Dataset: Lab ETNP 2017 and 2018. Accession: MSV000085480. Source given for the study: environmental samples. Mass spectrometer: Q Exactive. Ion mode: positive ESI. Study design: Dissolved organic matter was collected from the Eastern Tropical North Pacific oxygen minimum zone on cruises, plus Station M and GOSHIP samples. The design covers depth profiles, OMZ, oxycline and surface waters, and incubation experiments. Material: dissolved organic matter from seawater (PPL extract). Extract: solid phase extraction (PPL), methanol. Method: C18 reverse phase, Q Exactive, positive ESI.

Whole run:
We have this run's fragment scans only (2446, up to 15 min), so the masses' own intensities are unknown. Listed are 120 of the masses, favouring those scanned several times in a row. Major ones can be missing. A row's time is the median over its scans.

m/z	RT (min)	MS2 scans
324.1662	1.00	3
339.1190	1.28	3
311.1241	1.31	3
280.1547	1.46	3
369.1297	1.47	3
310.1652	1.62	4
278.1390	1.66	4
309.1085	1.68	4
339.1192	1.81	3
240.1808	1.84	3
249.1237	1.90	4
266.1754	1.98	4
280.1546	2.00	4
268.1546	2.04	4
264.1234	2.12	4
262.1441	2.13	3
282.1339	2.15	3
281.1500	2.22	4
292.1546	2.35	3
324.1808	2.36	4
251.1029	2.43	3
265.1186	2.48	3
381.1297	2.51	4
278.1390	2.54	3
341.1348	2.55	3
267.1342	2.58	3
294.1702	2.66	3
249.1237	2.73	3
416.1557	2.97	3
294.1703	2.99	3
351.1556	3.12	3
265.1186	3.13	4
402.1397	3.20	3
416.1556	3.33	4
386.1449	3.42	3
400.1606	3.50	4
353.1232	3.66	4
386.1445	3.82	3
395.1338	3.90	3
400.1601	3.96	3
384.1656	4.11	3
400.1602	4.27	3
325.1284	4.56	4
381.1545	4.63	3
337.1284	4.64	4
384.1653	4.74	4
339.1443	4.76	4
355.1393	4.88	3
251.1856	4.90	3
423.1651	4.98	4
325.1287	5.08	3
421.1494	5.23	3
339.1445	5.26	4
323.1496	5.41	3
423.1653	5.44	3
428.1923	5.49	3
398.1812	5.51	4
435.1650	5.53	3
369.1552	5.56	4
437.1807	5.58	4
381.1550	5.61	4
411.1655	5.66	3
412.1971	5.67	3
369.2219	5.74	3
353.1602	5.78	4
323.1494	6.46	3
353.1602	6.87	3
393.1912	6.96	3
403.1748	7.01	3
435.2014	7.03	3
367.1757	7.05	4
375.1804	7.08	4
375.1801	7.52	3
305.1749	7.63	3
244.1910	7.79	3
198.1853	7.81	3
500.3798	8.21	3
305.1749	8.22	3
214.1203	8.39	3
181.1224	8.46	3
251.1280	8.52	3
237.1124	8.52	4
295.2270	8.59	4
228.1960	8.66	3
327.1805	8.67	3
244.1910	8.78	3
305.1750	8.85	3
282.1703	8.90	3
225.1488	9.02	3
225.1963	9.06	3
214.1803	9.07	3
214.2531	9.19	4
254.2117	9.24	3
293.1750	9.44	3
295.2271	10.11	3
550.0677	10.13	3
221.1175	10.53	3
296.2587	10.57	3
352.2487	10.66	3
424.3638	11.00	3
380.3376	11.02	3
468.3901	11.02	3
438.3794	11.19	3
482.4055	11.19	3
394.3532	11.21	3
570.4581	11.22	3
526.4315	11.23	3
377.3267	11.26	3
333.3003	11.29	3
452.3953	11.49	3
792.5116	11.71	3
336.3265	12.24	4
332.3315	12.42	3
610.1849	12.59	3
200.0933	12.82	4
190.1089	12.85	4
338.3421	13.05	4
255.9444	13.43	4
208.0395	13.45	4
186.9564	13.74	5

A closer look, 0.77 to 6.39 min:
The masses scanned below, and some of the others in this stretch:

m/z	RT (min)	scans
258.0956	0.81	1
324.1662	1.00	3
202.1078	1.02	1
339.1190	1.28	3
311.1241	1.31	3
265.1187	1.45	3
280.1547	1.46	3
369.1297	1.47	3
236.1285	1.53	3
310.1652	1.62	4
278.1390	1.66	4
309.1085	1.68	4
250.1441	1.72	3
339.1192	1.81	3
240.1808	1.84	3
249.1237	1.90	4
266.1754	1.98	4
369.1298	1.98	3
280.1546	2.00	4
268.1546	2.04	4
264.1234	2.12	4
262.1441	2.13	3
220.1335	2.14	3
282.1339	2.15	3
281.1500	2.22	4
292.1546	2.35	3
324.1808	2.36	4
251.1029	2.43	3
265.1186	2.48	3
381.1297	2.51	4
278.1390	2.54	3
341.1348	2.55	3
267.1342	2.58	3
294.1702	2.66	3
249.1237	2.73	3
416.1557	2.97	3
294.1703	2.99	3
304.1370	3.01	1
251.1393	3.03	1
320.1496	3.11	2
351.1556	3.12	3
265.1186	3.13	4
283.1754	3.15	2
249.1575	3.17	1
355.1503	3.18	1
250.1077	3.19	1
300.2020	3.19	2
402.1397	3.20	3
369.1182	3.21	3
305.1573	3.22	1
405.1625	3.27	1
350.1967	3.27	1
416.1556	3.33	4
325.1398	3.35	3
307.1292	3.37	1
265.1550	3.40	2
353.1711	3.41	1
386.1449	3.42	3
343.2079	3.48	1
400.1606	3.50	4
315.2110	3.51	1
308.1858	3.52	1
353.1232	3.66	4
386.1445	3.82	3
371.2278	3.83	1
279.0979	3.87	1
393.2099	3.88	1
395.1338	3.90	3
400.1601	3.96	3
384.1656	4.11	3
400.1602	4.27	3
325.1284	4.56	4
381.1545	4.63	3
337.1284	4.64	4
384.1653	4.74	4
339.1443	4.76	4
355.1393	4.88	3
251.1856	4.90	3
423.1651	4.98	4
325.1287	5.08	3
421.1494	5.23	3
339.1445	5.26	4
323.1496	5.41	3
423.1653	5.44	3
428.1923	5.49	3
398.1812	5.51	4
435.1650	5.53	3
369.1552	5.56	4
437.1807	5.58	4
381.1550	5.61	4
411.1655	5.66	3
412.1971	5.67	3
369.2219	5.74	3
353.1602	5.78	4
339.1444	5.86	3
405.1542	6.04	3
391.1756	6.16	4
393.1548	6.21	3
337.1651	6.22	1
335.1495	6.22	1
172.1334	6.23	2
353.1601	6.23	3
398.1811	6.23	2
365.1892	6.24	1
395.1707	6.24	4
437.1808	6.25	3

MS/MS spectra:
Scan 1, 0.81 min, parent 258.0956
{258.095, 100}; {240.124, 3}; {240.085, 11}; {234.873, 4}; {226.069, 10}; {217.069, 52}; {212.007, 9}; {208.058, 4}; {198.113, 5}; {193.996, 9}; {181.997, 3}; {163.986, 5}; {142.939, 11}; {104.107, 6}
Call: Ranked ion formulas (unconfirmed): C9H17NNaO6+ 0.26; C15H16NOS+ 0.13. Losses from the precursor: H2O to 240.085, CH4O to 226.069. Fragments with one fitting formula: 104.107 C5H14NO+.

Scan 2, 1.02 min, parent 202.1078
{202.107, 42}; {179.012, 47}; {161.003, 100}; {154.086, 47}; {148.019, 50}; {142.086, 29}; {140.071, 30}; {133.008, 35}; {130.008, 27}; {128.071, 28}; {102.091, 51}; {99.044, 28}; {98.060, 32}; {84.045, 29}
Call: Best ion formula, uncertain: C9H16NO4+. (p = 0.72).
Peaks:
- 84.045 C4H6NO+ loss of C5H10O3
- 98.060 C5H8NO+ loss of C4H8O3
- 99.044 C5H7O2+ loss of C4H9NO2
- 102.091 C5H12NO+ loss of C4H4O3
- 128.071 C6H10NO2+ loss of C3H6O2
- 140.071 C7H10NO2+ loss of C2H6O2
- 142.086 C7H12NO2+ loss of C2H4O2
- 154.086 C8H12NO2+ loss of CH4O2
- 202.107 C9H16NO4+ precursor

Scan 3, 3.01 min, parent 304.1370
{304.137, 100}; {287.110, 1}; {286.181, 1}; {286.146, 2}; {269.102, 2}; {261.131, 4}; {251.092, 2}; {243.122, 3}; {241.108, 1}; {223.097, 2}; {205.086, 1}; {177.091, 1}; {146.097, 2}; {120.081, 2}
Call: Best ion formula, uncertain: C11H23NNaO7+. Another ion of the same compound would help confirm this.

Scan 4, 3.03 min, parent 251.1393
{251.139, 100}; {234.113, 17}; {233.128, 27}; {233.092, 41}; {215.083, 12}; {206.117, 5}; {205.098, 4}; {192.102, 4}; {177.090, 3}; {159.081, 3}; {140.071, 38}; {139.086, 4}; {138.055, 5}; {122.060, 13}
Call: C13H19N2O3+; most likely C13H18N2O3 as [M+H]+. No structure assigned. (p = 0.89).
Peaks:
- 122.060 C7H8NO+ loss of C6H11NO2
- 138.055 C7H8NO2+ loss of C6H11NO
- 139.086 C7H11N2O+ loss of C6H8O2
- 140.071 C7H10NO2+ loss of C6H9NO
- 159.081 C11H11O+ loss of C2H8N2O2
- 192.102 C11H14NO2+ loss of C2H5NO
- 205.098 C11H13N2O2+ loss of C2H6O
- 206.117 C12H16NO2+ loss of CH3NO
- 233.128 C13H17N2O2+ loss of H2O
- 234.113 C13H16NO3+ loss of NH3
- 251.139 C13H19N2O3+ precursor
Chance of each structure for C13H18N2O3 [M+H]+:
- Cladosin C (major tautomer), CC(C)=C1NC(=O)C(C(=N)C=CCC(C)O)=C1O 0.14
- not listed 0.86

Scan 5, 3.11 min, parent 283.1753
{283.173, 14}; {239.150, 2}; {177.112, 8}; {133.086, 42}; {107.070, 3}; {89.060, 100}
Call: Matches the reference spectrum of Hexaethylene glycol. Formula C12H26O7, ion [M+H]+, structure C(COCCO)OCCOCCOCCOCCO.
Peaks:
- 89.060 C4H9O2+ loss of C8H18O5
- 133.086 C6H13O3+ loss of C6H14O4
- 177.112 C8H17O4+ loss of C4H10O3
- 239.150 C10H23O6+ loss of C2H4O
- 283.173 C12H27O7+ precursor

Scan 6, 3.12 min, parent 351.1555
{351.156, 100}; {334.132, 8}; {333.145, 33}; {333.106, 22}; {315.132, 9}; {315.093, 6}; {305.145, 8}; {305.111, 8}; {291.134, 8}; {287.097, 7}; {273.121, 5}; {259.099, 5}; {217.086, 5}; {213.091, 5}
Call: Best ion formula, uncertain: C17H23N2O6+. A better scan would help confirm this. (p = 0.80).
Peaks:
- 213.091 C14H13O2+ loss of C3H10N2O4
- 217.086 C13H13O3+ loss of C4H10N2O3
- 273.121 C12H19NO6+•
- 291.134 C15H19N2O4+ loss of C2H4O2
- 333.145 C17H21N2O5+ loss of H2O
- 351.156 C17H23N2O6+ precursor

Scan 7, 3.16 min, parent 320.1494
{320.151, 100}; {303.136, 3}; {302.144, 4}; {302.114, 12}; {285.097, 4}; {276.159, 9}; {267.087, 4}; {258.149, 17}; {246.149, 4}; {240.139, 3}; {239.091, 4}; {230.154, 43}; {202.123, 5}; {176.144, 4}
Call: C17H22NO5+; most likely C17H21NO5 as [M+H]+. No structure assigned. (p = 0.85).
Peaks:
- 176.144 C12H18N+ loss of C5H4O5
- 202.123 C13H16NO+ loss of C4H6O4
- 230.154 C15H20NO+ loss of C2H2O4
- 239.091 C12H15O5+ loss of C5H7N
- 240.139 C16H18NO+ loss of CH4O4
- 246.149 C15H20NO2+ loss of C2H2O3
- 258.149 C16H20NO2+ loss of CH2O3
- 276.159 C16H22NO3+ loss of CO2
- 320.151 C17H22NO5+ precursor

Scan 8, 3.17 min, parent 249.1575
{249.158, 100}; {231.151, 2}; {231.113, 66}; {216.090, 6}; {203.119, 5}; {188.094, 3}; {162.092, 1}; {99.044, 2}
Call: The ion is C12H22N2NaO2+. Another ion of the same compound would help confirm this.

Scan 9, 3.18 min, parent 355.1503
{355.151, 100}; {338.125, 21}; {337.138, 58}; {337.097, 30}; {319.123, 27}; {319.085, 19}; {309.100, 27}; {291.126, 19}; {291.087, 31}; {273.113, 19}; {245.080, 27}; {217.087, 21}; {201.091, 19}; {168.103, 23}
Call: The ion is C16H23N2O7+. Another ion of the same compound would help confirm this. (p = 0.97).
Peaks:
- 168.103 C9H14NO2+ loss of C7H9NO5
- 201.091 C13H13O2+ loss of C3H10N2O5
- 217.087 C13H13O3+ loss of C3H10N2O4
- 245.080 C14H13O4+
- 291.087 C15H15O6+
- 355.151 C16H23N2O7+ precursor

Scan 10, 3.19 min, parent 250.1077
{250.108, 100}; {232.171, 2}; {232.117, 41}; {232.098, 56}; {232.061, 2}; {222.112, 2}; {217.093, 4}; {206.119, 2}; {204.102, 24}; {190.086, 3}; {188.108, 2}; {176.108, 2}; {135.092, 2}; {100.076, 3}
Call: Best ion formula, uncertain: C13H16NO4+. (p = 0.64).
Peaks:
- 100.076 C5H10NO+ loss of C8H6O3
- 190.086 C11H12NO2+ loss of C2H4O2
- 204.102 C12H14NO2+ loss of CH2O2
- 222.112 C12H16NO3+ loss of CO
- 232.098 C13H14NO3+ loss of H2O
- 250.108 C13H16NO4+ precursor

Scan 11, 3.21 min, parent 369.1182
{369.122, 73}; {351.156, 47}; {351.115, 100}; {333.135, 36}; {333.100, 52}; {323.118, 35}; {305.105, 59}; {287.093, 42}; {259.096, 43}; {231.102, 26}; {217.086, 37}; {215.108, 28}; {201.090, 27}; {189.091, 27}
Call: Best ion formula, uncertain: C17H21O9+.

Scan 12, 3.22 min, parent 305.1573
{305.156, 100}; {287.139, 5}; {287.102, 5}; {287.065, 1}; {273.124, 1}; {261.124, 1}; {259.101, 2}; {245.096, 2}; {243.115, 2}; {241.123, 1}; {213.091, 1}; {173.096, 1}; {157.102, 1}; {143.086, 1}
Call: Comes out with scan 5, and together they fit one molecule, C12H26O7, as [M+H]+ there and [M+Na]+ here. Without that clue: Fragments with one fitting formula: 157.102 C12H13+, 143.086 C11H11+.

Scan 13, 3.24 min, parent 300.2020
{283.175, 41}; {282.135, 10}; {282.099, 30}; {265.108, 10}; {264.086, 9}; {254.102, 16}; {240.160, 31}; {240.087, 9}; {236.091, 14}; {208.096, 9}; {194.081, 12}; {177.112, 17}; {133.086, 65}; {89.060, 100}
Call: Elutes with scan 5, and the two masses fit one molecule, C12H26O7, as [M+H]+ there and [M+NH4]+ here. [M+NH4]+ of C12H26O7; a weak lead is Hexaethylene glycol, OCCOCCOCCOCCOCCOCCO or something close to it. Another ion of the same compound would help confirm this. (p = 0.52).
Peaks:
- 89.060 C4H9O2+
- 133.086 C6H13O3+
- 283.175 C12H27O7+ loss of NH3

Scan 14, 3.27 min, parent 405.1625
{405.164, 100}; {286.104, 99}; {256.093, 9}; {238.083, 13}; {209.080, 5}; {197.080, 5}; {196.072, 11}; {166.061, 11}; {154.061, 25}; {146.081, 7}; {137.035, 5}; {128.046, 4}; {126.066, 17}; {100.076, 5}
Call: Ranked ion formulas (unconfirmed): C15H25N4O9+ 0.15. Fragments with one fitting formula: 154.061 C6H8N3O2+, 146.081 C6H12NO3+, 126.066 C5H8N3O+, 100.076 C5H10NO+.

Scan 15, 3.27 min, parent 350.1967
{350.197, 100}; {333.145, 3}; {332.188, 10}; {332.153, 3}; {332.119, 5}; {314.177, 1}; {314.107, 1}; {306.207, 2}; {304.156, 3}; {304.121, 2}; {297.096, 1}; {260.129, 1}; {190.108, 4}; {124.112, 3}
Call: Best ion formula, uncertain: C19H28NO5+. A better scan would help confirm this.

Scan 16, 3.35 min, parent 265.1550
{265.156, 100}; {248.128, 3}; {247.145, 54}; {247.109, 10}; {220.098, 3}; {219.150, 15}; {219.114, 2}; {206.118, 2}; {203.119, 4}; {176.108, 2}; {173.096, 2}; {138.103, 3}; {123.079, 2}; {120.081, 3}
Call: The ion is C14H21N2O3+. (p = 1.00).
Peaks:
- 120.081 C8H10N+ loss of C6H11NO3
- 203.119 C12H15N2O+ loss of C2H6O2
- 206.118 C12H16NO2+ loss of C2H5NO
- 219.150 C13H19N2O+ loss of CH2O2
- 220.098 C12H14NO3+ loss of C2H7N
- 247.145 C14H19N2O2+ loss of H2O
- 248.128 C14H18NO3+ loss of NH3
- 265.156 C14H21N2O3+ precursor

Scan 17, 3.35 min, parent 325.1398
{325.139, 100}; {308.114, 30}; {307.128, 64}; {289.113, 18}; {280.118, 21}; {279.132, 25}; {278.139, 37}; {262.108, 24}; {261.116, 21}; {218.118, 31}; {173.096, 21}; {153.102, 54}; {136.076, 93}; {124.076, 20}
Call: The ion is C15H21N2O6+. (p = 0.99).
Peaks:
- 124.076 C7H10NO+
- 136.076 C8H10NO+ loss of C7H11NO5
- 153.102 C8H13N2O+ loss of C7H8O5
- 173.096 C12H13O+ loss of C3H8N2O5
- 218.118 C13H16NO2+ loss of C2H5NO4
- 262.108 C14H16NO4+ loss of CH5NO2
- 280.118 C14H18NO5+ loss of CH3NO
- 308.114 C15H18NO6+ loss of NH3
- 325.139 C15H21N2O6+ precursor

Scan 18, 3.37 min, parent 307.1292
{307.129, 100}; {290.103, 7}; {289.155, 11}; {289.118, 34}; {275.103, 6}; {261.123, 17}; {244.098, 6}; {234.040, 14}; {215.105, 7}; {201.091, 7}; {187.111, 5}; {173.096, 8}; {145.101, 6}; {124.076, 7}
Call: The ion is C15H19N2O5+. (p = 0.95).
Peaks:
- 124.076 C7H10NO+ loss of C8H9NO4
- 145.101 C11H13+ loss of C4H6N2O5
- 173.096 C12H13O+ loss of C3H6N2O4
- 187.111 C13H15O+ loss of C2H4N2O4
- 201.091 C13H13O2+ loss of C2H6N2O3
- 234.040 C11H8NO5+ loss of C4H11N
- 244.098 C14H14NO3+ loss of CH5NO2
- 261.123 C14H17N2O3+ loss of CH2O2
- 275.103 C14H15N2O4+ loss of CH4O
- 289.118 C15H17N2O4+ loss of H2O
- 290.103 C15H16NO5+ loss of NH3
- 307.129 C15H19N2O5+ precursor

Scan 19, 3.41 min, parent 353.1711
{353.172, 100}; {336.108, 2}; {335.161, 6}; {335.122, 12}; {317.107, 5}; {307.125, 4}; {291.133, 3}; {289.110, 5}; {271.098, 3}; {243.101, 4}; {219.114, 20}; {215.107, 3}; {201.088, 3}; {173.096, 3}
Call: Best ion formula, uncertain: C17H25N2O6+. Another ion of the same compound would help confirm this. (p = 0.62).
Peaks:
- 173.096 C12H13O+ loss of C5H12N2O5
- 201.088 C8H13N2O4+ loss of C9H12O2
- 215.107 C14H15O2+ loss of C3H10N2O4
- 219.114 C12H15N2O2+ loss of C5H10O4
- 243.101 C15H15O3+
- 335.161 C17H23N2O5+ loss of H2O
- 353.172 C17H25N2O6+ precursor

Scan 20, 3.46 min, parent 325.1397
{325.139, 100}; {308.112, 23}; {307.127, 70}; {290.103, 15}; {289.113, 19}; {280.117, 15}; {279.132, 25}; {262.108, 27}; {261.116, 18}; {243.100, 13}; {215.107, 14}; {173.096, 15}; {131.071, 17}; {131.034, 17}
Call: Best ion formula, uncertain: C15H21N2O6+. A better scan would help confirm this. (p = 0.89).
Peaks:
- 131.034 C5H7O4+ loss of C10H14N2O2
- 131.071 C6H11O3+ loss of C9H10N2O3
- 173.096 C12H13O+ loss of C3H8N2O5
- 215.107 C14H15O2+ loss of CH6N2O4
- 262.108 C14H16NO4+ loss of CH5NO2
- 290.103 C15H16NO5+ loss of H2O + NH3
- 325.139 C15H21N2O6+ precursor

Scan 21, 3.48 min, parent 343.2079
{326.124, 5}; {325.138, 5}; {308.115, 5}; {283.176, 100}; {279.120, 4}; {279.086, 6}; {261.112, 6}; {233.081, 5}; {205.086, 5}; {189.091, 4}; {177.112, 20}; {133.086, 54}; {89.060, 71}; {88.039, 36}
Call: Tentatively NC(=O)OCCOCCOCCOCCOCCOCCO (C13H27NO8, [M+NH4]+). (p = 0.59).
Peaks:
- 88.039 C3H6NO2+
- 89.060 C4H9O2+
- 133.086 C6H13O3+
- 177.112 C8H17O4+ loss of C5H14N2O4
- 283.176 C12H27O7+ loss of CH4N2O
Chance of each structure for C13H27NO8 [M+NH4]+:
- NC(=O)OCCOCCOCCOCCOCCOCCO 0.59
- not listed 0.41

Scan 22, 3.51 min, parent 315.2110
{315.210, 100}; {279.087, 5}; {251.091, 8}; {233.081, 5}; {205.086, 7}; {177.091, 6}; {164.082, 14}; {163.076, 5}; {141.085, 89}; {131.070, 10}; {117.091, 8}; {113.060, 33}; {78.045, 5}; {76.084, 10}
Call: Fragments with one fitting formula: 117.091 C6H13O2+, 113.060 C6H9O2+.

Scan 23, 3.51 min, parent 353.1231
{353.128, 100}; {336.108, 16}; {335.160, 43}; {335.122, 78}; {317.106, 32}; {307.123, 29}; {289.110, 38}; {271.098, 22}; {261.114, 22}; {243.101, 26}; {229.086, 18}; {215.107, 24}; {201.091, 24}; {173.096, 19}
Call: Unknown.

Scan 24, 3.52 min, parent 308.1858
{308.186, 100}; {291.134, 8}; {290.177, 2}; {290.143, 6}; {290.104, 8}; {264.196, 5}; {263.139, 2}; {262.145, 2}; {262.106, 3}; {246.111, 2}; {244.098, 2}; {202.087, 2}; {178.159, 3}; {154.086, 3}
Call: The ion is C17H26NO4+. A better scan would help confirm this.

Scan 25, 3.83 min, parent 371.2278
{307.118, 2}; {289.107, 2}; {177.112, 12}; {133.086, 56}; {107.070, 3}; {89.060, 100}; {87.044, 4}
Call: Octaethylene glycol, OCCOCCOCCOCCOCCOCCOCCOCCO; C16H34O9, [M+H]+. No standard was run. (p = 0.91).
Peaks:
- 87.044 C4H7O2+
- 89.060 C4H9O2+
- 133.086 C6H13O3+
- 177.112 C8H17O4+ loss of C8H18O5
Chance of each structure for C16H34O9 [M+H]+:
- Octaethylene glycol, OCCOCCOCCOCCOCCOCCOCCOCCO 0.91
- not listed 0.09

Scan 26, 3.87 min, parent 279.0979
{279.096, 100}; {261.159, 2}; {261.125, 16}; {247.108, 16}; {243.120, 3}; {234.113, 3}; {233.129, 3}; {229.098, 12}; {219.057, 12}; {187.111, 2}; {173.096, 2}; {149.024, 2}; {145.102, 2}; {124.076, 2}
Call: Probably not a sample metabolite as such: calcium adduct ion, CaC13H21NOS+. (p = 0.50)

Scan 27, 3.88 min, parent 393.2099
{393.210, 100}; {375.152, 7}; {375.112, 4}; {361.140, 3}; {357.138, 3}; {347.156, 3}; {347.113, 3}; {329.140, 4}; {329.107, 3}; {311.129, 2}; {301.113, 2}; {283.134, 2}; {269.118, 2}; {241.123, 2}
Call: Comes out with scan 25, and the two masses fit one molecule, C16H34O9, as [M+H]+ there and [M+Na]+ here. The ion is then C16H34NaO9+.

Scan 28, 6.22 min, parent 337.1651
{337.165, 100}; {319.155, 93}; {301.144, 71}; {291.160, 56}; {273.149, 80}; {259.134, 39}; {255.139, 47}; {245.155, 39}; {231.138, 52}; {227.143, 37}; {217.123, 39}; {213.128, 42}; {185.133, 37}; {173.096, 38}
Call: C18H25O6+; most likely C18H24O6 as [M+H]+. No structure assigned. (p = 0.95).
Peaks:
- 173.096 C12H13O+ loss of C6H12O5
- 185.133 C14H17+ loss of C4H8O6
- 213.128 C15H17O+ loss of C3H8O5
- 217.123 C14H17O2+ loss of C4H8O4
- 227.143 C16H19O+ loss of C2H6O5
- 231.138 C15H19O2+ loss of C3H6O4
- 245.155 C16H21O2+ loss of C2H4O4
- 255.139 C17H19O2+
- 259.134 C16H19O3+ loss of C2H6O3
- 273.149 C17H21O3+ loss of CH2O2 + H2O
- 291.160 C17H23O4+ loss of CH2O2
- 301.144 C18H21O4+ loss of 2 H2O
- 319.155 C18H23O5+ loss of H2O
- 337.165 C18H25O6+ precursor

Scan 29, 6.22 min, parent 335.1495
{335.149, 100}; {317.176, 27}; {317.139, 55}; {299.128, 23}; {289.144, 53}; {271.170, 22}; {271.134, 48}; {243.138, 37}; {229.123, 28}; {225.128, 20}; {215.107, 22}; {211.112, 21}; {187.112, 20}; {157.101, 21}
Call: The ion is C18H23O6+. (p = 1.00).
Peaks:
- 157.101 C12H13+ loss of C6H10O6
- 187.112 C13H15O+ loss of C5H8O5
- 211.112 C15H15O+ loss of C3H8O5
- 215.107 C14H15O2+ loss of C4H8O4
- 225.128 C16H17O+ loss of C2H6O5
- 229.123 C15H17O2+ loss of C3H6O4
- 243.138 C16H19O2+ loss of C2H4O4
- 271.134 C17H19O3+ loss of CH2O2 + H2O
- 289.144 C17H21O4+ loss of CH2O2
- 299.128 C18H19O4+ loss of 2 H2O
- 317.139 C18H21O5+ loss of H2O
- 335.149 C18H23O6+ precursor

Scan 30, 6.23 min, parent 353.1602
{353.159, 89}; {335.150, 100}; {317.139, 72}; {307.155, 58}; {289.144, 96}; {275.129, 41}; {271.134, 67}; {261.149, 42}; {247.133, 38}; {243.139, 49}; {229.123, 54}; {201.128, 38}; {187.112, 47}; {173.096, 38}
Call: C18H25O7+; most likely C18H24O7 as [M+H]+. No structure assigned. (p = 0.94).
Peaks:
- 173.096 C12H13O+ loss of C6H12O6
- 187.112 C13H15O+ loss of C5H10O6
- 201.128 C14H17O+ loss of C4H8O6
- 229.123 C15H17O2+ loss of C3H8O5
- 243.139 C16H19O2+ loss of C2H6O5
- 247.133 C15H19O3+ loss of C3H6O4
- 261.149 C16H21O3+ loss of C2H4O4
- 271.134 C17H19O3+
- 275.129 C16H19O4+ loss of C2H6O3
- 289.144 C17H21O4+ loss of CH2O2 + H2O
- 307.155 C17H23O5+ loss of CH2O2
- 317.139 C18H21O5+ loss of 2 H2O
- 335.150 C18H23O6+ loss of H2O
- 353.159 C18H25O7+ precursor

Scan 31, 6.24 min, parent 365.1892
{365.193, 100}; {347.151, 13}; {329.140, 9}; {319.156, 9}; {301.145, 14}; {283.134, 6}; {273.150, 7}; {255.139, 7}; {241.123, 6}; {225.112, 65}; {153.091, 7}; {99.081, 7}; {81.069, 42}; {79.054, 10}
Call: Probably not a sample metabolite as such: calcium adduct ion, CaC13H33N4O3S+. (p = 0.63)

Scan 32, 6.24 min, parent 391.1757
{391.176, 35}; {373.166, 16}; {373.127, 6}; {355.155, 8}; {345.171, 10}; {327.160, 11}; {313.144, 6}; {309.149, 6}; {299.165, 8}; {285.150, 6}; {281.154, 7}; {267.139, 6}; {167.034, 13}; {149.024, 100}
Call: The ion is C21H27O7+. (p = 1.00).
Peaks:
- 149.024 C8H5O3+
- 167.034 C8H7O4+
- 267.139 C18H19O2+ loss of C3H8O5
- 281.154 C19H21O2+ loss of C2H6O5
- 285.150 C18H21O3+ loss of C3H6O4
- 299.165 C19H23O3+ loss of C2H4O4
- 309.149 C20H21O3+
- 313.144 C19H21O4+ loss of C2H6O3
- 327.160 C20H23O4+ loss of CH2O2 + H2O
- 345.171 C20H25O5+ loss of CH2O2
- 355.155 C21H23O5+ loss of 2 H2O
- 373.166 C21H25O6+ loss of H2O
- 391.176 C21H27O7+ precursor

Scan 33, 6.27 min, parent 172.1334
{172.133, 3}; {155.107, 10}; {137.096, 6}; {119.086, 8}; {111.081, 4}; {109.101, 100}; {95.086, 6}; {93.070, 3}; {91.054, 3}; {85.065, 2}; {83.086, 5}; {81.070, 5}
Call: C9H18NO2+; most likely C9H14O2 as [M+NH4]+. No structure assigned. (p = 0.83).
Peaks:
- 81.070 C6H9+ loss of C3H9NO2
- 83.086 C6H11+ loss of C3H7NO2
- 95.086 C7H11+ loss of C2H7NO2
- 109.101 C8H13+ loss of CH5NO2
- 119.086 C9H11+ loss of 2 H2O + NH3
- 137.096 C9H13O+ loss of H2O + NH3
- 155.107 C9H15O2+ loss of NH3
- 172.133 C9H18NO2+ precursor

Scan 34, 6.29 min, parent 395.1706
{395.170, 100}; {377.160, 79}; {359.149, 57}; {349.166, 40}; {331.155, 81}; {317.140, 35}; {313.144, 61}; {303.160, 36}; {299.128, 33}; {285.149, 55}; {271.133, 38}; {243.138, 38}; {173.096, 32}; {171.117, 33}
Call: C20H27O8+; most likely C20H26O8 as [M+H]+. No structure assigned. (p = 0.88).
Peaks:
- 171.117 C13H15+
- 173.096 C12H13O+
- 243.138 C16H19O2+ loss of C4H8O6
- 271.133 C17H19O3+ loss of C3H8O5
- 285.149 C18H21O3+ loss of C2H6O5
- 299.128 C18H19O4+
- 303.160 C18H23O4+ loss of C2H4O4
- 313.144 C19H21O4+
- 317.140 C18H21O5+ loss of C2H6O3
- 331.155 C19H23O5+ loss of CH2O2 + H2O
- 349.166 C19H25O6+ loss of CH2O2
- 359.149 C20H23O6+ loss of 2 H2O
- 377.160 C20H25O7+ loss of H2O
- 395.170 C20H27O8+ precursor

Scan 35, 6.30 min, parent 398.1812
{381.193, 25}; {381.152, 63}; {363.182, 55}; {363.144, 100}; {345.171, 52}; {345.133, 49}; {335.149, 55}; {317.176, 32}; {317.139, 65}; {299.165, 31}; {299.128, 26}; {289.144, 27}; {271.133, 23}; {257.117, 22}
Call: C19H28NO8+; most likely C19H24O8 as [M+NH4]+. No structure assigned. (p = 0.98).
Peaks:
- 257.117 C16H17O3+
- 271.133 C17H19O3+
- 289.144 C17H21O4+ loss of C2H7NO4
- 299.128 C18H19O4+
- 317.139 C18H21O5+
- 335.149 C18H23O6+ loss of CH5NO2
- 345.133 C19H21O6+ loss of 2 H2O + NH3
- 363.144 C19H23O7+ loss of H2O + NH3

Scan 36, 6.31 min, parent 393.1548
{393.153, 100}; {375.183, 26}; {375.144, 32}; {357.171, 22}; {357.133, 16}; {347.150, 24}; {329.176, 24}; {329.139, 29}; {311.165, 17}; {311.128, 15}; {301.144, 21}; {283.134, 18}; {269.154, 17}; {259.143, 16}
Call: C20H25O8+; most likely C20H24O8 as [M+H]+. No structure assigned. (p = 0.91).
Peaks:
- 269.154 C18H21O2+ loss of C2H4O6
- 283.134 C18H19O3+ loss of C2H6O5
- 301.144 C18H21O4+ loss of C2H4O4
- 311.128 C19H19O4+
- 329.139 C19H21O5+ loss of CH2O2 + H2O
- 347.150 C19H23O6+ loss of CH2O2
- 357.133 C20H21O6+ loss of 2 H2O
- 375.144 C20H23O7+ loss of H2O
- 393.153 C20H25O8+ precursor

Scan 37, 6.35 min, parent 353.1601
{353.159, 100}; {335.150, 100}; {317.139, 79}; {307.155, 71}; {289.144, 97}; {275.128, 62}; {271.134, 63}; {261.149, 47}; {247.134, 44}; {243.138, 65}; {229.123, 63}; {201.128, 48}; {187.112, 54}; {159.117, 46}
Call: C18H25O7+; most likely C18H24O7 as [M+H]+. No structure assigned. (p = 0.89).
Peaks:
- 159.117 C12H15+ loss of C6H10O7
- 187.112 C13H15O+ loss of C5H10O6
- 201.128 C14H17O+ loss of C4H8O6
- 229.123 C15H17O2+ loss of C3H8O5
- 243.138 C16H19O2+ loss of C2H6O5
- 247.134 C15H19O3+ loss of C3H6O4
- 261.149 C16H21O3+ loss of C2H4O4
- 271.134 C17H19O3+
- 275.128 C16H19O4+ loss of C2H6O3
- 289.144 C17H21O4+ loss of CH2O2 + H2O
- 307.155 C17H23O5+ loss of CH2O2
- 317.139 C18H21O5+ loss of 2 H2O
- 335.150 C18H23O6+ loss of H2O
- 353.159 C18H25O7+ precursor

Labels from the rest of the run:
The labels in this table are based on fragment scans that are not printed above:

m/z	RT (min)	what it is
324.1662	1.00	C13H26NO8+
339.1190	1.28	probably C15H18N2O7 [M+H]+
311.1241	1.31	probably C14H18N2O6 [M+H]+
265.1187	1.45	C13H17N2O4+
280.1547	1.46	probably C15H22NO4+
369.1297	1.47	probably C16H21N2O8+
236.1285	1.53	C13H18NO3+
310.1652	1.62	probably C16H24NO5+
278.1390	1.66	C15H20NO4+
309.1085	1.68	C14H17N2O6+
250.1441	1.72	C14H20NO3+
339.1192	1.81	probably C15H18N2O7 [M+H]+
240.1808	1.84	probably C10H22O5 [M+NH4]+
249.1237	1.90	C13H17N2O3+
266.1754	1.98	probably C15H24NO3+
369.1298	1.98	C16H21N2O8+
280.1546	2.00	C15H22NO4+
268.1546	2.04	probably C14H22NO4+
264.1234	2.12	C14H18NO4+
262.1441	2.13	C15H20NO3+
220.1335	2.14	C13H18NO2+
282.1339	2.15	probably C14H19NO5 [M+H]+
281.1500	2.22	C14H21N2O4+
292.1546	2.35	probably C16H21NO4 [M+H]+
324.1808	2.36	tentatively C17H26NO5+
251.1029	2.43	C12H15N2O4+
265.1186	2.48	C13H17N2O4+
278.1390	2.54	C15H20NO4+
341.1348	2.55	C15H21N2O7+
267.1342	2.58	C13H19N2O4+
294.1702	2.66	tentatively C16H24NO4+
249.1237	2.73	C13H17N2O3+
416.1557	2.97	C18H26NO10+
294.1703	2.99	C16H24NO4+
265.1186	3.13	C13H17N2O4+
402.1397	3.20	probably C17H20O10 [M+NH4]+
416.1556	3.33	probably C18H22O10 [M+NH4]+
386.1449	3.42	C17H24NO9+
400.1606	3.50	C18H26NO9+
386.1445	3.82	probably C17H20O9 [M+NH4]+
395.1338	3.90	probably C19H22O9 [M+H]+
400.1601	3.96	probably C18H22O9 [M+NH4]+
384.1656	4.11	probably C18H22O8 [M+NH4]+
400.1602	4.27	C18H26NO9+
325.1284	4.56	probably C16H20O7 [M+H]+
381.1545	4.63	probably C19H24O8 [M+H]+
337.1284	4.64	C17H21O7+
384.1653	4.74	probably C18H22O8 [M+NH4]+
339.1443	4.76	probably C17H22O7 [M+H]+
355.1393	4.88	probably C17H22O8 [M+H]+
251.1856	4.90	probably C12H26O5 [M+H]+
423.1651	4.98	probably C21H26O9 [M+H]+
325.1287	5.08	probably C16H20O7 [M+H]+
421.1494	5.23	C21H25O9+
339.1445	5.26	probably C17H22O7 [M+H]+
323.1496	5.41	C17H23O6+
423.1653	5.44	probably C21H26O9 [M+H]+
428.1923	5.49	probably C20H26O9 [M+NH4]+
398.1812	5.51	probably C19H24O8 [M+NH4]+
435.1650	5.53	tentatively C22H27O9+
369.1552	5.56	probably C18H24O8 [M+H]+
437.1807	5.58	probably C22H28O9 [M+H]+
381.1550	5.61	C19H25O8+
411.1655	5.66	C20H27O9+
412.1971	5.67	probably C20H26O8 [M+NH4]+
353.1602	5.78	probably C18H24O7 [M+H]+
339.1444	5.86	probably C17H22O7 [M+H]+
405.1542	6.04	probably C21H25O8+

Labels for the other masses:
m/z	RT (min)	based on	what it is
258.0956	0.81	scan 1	no label
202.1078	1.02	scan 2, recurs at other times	tentatively C9H16NO4+ (perhaps background, or a peak's tail)
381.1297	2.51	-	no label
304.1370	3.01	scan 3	tentatively C11H23NNaO7+
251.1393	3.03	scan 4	probably C13H18N2O3 [M+H]+
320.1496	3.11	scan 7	probably C17H21NO5 [M+H]+
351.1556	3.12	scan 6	tentatively C17H23N2O6+
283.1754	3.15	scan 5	putatively Hexaethylene glycol, C12H26O7 [M+H]+, usually a lab contaminant
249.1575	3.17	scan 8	probably C12H22N2NaO2+
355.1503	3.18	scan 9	probably C16H23N2O7+
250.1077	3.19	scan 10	tentatively C13H16NO4+
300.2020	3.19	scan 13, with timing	probably [M+NH4]+ of the molecule that gives 283.1754 (putatively Hexaethylene glycol), usually a lab contaminant
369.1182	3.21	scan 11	tentatively C17H21O9+
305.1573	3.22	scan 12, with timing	probably [M+Na]+ of the molecule that gives 283.1754 (putatively Hexaethylene glycol), usually a lab contaminant
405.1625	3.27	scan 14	no label
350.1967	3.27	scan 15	tentatively C19H28NO5+
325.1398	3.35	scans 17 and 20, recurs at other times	C15H21N2O6+ (perhaps background, or a peak's tail)
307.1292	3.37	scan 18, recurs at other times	C15H19N2O5+ (perhaps background, or a peak's tail)
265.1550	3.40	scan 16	C14H21N2O3+
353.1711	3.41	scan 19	tentatively C17H25N2O6+
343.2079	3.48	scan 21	tentatively NC(=O)OCCOCCOCCOCCOCCOCCO, C13H27NO8 [M+NH4]+, usually a lab contaminant
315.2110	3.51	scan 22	no label
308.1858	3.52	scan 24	probably C17H26NO4+
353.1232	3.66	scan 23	no label
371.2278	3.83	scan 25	Octaethylene glycol, C16H34O9 [M+H]+, usually a lab contaminant
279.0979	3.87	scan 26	probably a calcium adduct ion
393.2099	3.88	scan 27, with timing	probably [M+Na]+ of the molecule that gives 371.2278 (Octaethylene glycol), usually a lab contaminant
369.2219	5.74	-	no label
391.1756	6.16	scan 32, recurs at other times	C21H27O7+ (perhaps background, or a peak's tail)
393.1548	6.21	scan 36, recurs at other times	probably C20H24O8 [M+H]+ (perhaps background, or a peak's tail)
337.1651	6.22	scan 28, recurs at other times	probably C18H24O6 [M+H]+ (perhaps background, or a peak's tail)
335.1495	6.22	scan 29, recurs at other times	C18H23O6+ (perhaps background, or a peak's tail)
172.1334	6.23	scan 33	probably C9H14O2 [M+NH4]+
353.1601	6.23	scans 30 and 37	probably C18H24O7 [M+H]+
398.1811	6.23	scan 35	probably C19H24O8 [M+NH4]+
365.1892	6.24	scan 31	probably a calcium adduct ion
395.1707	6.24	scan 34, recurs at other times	probably C20H26O8 [M+H]+ (perhaps background, or a peak's tail)
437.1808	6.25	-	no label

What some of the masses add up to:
- At 3.15 min, 3 masses probably come from one molecule, putatively Hexaethylene glycol (C12H26O7), usually a lab contaminant: 283.1754 [M+H]+, 305.1573 [M+Na]+ and 300.2020 [M+NH4]+.
- At 3.83 min, 2 masses probably come from one molecule, Octaethylene glycol (C16H34O9), usually a lab contaminant: 371.2278 [M+H]+ and 393.2099 [M+Na]+.